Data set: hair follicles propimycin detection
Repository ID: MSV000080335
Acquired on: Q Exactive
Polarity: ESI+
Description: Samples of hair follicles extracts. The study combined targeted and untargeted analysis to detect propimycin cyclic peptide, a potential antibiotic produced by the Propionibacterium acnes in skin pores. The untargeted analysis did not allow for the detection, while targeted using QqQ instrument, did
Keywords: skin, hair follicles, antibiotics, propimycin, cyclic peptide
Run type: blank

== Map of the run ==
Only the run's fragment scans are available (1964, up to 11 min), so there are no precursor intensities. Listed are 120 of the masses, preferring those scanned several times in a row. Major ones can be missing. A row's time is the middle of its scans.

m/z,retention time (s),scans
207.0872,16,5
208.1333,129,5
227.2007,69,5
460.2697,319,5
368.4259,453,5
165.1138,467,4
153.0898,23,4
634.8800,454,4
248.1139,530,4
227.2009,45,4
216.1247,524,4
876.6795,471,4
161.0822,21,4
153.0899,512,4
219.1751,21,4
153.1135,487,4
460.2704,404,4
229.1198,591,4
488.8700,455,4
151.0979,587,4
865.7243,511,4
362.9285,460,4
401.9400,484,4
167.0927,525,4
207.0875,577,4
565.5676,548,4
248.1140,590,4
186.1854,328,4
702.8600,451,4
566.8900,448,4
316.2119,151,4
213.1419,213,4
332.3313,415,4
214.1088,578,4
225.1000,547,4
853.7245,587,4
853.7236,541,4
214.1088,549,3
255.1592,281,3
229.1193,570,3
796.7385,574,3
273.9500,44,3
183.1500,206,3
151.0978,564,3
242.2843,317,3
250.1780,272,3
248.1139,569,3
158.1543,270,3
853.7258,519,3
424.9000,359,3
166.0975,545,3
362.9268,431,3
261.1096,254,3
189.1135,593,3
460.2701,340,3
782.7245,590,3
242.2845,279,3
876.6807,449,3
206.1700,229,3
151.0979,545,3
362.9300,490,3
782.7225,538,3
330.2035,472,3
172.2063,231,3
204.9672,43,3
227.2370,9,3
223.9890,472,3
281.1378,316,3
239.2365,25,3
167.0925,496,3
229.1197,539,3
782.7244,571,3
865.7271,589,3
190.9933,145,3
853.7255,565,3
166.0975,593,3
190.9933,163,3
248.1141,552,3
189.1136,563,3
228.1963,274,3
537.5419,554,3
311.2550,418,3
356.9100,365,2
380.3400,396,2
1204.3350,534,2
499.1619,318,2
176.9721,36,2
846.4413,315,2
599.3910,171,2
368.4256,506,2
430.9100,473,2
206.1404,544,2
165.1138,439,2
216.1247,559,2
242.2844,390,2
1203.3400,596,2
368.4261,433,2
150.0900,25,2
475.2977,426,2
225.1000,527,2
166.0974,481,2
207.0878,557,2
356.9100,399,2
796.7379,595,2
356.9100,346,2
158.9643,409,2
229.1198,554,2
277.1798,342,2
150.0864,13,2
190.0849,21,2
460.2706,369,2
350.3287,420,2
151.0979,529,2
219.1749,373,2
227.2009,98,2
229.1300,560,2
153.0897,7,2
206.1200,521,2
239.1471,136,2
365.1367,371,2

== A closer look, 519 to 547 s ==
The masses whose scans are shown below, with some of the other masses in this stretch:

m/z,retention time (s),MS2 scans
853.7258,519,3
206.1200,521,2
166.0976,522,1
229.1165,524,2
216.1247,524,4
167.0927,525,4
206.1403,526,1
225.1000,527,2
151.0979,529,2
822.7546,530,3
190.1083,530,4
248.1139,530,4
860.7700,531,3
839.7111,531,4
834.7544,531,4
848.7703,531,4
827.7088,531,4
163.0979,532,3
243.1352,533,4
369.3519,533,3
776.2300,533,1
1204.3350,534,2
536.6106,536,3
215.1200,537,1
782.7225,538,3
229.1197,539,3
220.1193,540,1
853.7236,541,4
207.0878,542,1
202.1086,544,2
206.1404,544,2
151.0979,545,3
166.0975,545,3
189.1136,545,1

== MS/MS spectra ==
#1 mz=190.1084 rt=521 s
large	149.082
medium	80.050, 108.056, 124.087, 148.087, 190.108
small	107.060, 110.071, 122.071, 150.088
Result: Ion formula C9H12N5+; adduct and structure open. (p = 0.97)

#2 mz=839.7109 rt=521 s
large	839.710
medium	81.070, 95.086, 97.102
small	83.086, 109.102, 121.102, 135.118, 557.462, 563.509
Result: Fragments: 97.102 C7H13+, 95.086 C7H11+, 81.070 C6H9+. Best ion formula, uncertain: C52H96NaO6+.

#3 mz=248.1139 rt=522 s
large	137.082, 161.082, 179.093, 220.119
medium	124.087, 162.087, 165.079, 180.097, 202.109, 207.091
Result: Mass differences fit CO to 220.119. Best ion formula, uncertain: C11H14N5O2+. (p = 0.61)

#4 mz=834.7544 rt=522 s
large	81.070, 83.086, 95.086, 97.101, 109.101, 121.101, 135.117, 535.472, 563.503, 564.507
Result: triacylglycerol; TG 49:2; C52H96O6; [M+NH4]+.

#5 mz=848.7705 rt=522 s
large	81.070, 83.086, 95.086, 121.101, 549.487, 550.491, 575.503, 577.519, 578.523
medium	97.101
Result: Fragments: 577.519 C37H69O4+, 575.503 C37H67O4+, 549.487 C35H65O4+, 95.086 C7H11+, 83.086 C6H11+, 81.070 C6H9+. [M+NH4]+ of TG 50:2, C53H98O6 (rule-based lipid annotation).

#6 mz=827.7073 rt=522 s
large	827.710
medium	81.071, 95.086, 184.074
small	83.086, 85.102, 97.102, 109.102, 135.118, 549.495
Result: Small ions: 109.102 C8H13+, 97.102 C7H13+, 95.086 C7H11+, 83.086 C6H11+, 81.071 C6H9+.

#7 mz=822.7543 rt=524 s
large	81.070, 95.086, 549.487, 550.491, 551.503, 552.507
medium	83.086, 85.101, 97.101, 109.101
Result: Peaks explained: 551.503 C35H67O4+, 549.487 C35H65O4+, 95.086 C7H11+, 81.070 C6H9+. triacylglycerol; TG 48:1; C51H96O6; [M+NH4]+.

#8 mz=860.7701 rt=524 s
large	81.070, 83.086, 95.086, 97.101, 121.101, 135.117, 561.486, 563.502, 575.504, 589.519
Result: Ion formula C54H102NO6+; adduct and structure open. (p = 0.99)

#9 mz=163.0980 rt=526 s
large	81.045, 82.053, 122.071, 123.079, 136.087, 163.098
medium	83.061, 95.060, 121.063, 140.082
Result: Assigned ions: 136.087 C7H10N3+, 122.071 C6H8N3+, 83.061 C4H7N2+, 81.045 C4H5N2+. Ion formula C8H11N4+; adduct and structure open. (p = 1.00)

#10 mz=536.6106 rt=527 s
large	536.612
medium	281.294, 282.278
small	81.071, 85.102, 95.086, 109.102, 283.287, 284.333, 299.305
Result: Small ions: 109.102 C8H13+, 85.102 C6H13+, 81.071 C6H9+.

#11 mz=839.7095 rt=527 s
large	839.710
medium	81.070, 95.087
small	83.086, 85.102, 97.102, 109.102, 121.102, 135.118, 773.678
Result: Best ion formula, uncertain: C52H96NaO6+.

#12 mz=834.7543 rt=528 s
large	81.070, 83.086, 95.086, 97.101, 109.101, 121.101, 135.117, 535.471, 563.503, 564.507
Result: Level 3: TG 49:2 | C52H96O6 | [M+NH4]+.

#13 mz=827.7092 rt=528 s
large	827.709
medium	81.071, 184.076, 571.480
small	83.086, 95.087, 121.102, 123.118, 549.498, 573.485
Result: Small ions: 123.118 C9H15+, 121.102 C9H13+, 95.087 C7H11+, 83.086 C6H11+, 81.071 C6H9+.

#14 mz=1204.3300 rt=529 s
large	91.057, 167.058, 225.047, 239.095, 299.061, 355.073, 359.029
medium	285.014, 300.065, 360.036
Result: Reads as siloxane background ion. (p = 0.95)

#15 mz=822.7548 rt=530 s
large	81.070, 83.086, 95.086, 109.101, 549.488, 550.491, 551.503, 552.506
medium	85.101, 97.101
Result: [M+NH4]+ of TG 48:1, C51H96O6 (rule-based lipid annotation). Sum composition; the individual chains are not resolved.

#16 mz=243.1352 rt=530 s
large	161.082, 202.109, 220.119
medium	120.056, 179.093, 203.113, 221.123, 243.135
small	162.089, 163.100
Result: Ion formula C12H15N6+; adduct and structure open. Another ion of the same compound would help confirm this. (p = 0.97)

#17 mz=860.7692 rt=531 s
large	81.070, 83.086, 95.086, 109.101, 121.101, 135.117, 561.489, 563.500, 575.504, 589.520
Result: Assigned product ions: 589.520 C38H69O4+, 95.086 C7H11+. Ion formula C54H102NO6+; adduct and structure open. (p = 0.99)

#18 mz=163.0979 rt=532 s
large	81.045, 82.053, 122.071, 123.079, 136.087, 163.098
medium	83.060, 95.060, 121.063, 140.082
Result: Peaks explained: 136.087 C7H10N3+, 122.071 C6H8N3+, 83.060 C4H7N2+, 81.045 C4H5N2+. Ion formula C8H11N4+; adduct and structure open. (p = 1.00)

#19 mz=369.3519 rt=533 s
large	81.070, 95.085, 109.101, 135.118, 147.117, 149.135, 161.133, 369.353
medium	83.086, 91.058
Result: Ion formula C27H45+; adduct and structure open. (p = 1.00) Class: Steroids and steroid derivatives.

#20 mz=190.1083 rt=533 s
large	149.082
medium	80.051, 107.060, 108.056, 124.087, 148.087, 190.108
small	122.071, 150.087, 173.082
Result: Ion formula C9H12N5+; adduct and structure open. (p = 0.99)

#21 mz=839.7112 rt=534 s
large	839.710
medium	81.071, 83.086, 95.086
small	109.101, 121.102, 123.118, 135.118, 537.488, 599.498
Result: Best ion formula, uncertain: C52H96NaO6+.

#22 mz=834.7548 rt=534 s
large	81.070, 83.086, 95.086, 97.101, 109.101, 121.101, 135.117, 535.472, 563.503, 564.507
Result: [M+NH4]+ of TG 49:2, C52H96O6 (rule-based lipid annotation).

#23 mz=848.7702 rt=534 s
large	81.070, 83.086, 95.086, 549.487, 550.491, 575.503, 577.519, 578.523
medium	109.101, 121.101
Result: Level 3: TG 50:2 | C53H98O6 | [M+NH4]+.

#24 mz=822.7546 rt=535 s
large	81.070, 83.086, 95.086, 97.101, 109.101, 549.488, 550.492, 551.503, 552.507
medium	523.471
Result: triacylglycerol; TG 48:1; C51H96O6; [M+NH4]+.

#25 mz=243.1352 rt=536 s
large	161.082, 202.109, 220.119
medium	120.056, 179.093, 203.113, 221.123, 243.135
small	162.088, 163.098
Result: Ion formula C12H15N6+; adduct and structure open. Another ion of the same compound would help confirm this. (p = 0.97)

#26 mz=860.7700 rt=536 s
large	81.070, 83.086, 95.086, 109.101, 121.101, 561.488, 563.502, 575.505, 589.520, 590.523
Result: Fragments: 589.520 C38H69O4+, 95.086 C7H11+, 81.070 C6H9+. Ion formula C54H102NO6+; adduct and structure open. (p = 0.99) Class: Glycerolipids.

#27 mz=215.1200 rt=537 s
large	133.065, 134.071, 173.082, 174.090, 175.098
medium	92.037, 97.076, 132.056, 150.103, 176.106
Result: Tentative formulas, best first: C13H15N2O+ 0.32.

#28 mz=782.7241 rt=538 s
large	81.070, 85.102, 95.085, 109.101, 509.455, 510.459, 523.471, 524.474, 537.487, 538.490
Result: [M+NH4]+ of TG 45:0, C48H92O6 (rule-based lipid annotation).

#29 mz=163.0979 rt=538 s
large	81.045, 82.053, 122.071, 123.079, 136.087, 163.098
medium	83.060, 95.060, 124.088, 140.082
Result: Ion formula C8H11N4+; adduct and structure open. (p = 1.00)

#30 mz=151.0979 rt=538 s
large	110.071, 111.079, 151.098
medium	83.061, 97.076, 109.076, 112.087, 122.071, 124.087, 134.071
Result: Peaks explained: 122.071 C6H8N3+, 110.071 C5H8N3+, 109.076 C6H9N2+, 83.061 C4H7N2+. Ion formula C7H11N4+; adduct and structure open. (p = 0.99)

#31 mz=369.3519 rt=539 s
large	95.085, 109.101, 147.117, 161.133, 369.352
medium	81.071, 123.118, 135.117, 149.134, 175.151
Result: Ion formula C27H45+; adduct and structure open. (p = 1.00) Class: Steroids and steroid derivatives.

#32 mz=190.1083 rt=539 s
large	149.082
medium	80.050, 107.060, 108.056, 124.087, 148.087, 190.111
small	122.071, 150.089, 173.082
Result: Ion formula C9H12N5+; adduct and structure open. (p = 0.97)

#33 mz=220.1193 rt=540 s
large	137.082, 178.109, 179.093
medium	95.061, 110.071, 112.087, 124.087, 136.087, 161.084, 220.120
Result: Ion formula C10H14N5O+; adduct and structure open. (p = 0.99)

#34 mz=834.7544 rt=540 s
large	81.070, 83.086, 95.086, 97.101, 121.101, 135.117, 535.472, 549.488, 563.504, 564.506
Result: [M+NH4]+ of TG 49:2, C52H96O6 (rule-based lipid annotation).

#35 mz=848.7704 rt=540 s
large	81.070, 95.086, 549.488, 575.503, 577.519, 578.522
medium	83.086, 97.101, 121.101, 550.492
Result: triacylglycerol; TG 50:2; C53H98O6; [M+NH4]+.

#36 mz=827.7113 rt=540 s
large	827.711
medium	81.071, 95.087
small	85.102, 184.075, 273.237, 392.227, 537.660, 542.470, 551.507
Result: Best ion formula, uncertain: C51H96NaO6+.

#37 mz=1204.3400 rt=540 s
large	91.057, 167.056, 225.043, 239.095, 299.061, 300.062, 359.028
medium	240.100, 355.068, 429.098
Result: Reads as siloxane background ion. (p = 0.95)

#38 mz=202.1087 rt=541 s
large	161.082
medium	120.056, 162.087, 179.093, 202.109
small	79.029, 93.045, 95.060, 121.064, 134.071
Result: Ion formula C10H12N5+; adduct and structure open. (p = 0.99)

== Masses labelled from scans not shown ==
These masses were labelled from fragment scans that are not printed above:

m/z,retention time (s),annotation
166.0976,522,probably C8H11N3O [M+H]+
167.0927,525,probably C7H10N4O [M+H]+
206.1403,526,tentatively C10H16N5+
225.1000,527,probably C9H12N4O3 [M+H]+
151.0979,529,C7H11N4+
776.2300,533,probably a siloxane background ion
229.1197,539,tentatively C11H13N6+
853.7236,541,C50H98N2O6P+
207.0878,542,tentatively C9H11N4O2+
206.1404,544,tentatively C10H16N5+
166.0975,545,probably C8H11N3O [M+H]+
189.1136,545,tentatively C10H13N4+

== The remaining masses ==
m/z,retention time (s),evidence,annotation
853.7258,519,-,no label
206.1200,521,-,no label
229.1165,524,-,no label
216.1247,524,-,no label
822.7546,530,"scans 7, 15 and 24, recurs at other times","TG 48:1, C51H96O6 [M+NH4]+ (perhaps background, or a peak's tail)"
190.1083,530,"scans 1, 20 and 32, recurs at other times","C9H12N5+ (perhaps background, or a peak's tail)"
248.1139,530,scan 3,tentatively C11H14N5O2+
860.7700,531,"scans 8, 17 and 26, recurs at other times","C54H102NO6+ (perhaps background, or a peak's tail)"
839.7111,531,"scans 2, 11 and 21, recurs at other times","tentatively C52H96NaO6+ (perhaps background, or a peak's tail)"
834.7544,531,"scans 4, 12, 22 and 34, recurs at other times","TG 49:2, C52H96O6 [M+NH4]+ (perhaps background, or a peak's tail)"
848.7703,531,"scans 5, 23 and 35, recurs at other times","TG 50:2, C53H98O6 [M+NH4]+ (perhaps background, or a peak's tail)"
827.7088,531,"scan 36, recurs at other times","tentatively C51H96NaO6+ (perhaps background, or a peak's tail)"
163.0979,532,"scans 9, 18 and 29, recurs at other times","C8H11N4+ (perhaps background, or a peak's tail)"
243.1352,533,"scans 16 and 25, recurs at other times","probably C12H15N6+ (perhaps background, or a peak's tail)"
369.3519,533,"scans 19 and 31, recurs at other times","C27H45+ (perhaps background, or a peak's tail)"
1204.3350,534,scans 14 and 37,probably a siloxane background ion
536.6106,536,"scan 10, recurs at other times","no label (perhaps background, or a peak's tail)"
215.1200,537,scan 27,no label
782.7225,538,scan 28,"TG 45:0, C48H92O6 [M+NH4]+"
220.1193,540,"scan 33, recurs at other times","C10H14N5O+ (perhaps background, or a peak's tail)"
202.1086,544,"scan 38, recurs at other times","C10H12N5+ (perhaps background, or a peak's tail)"
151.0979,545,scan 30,C7H11N4+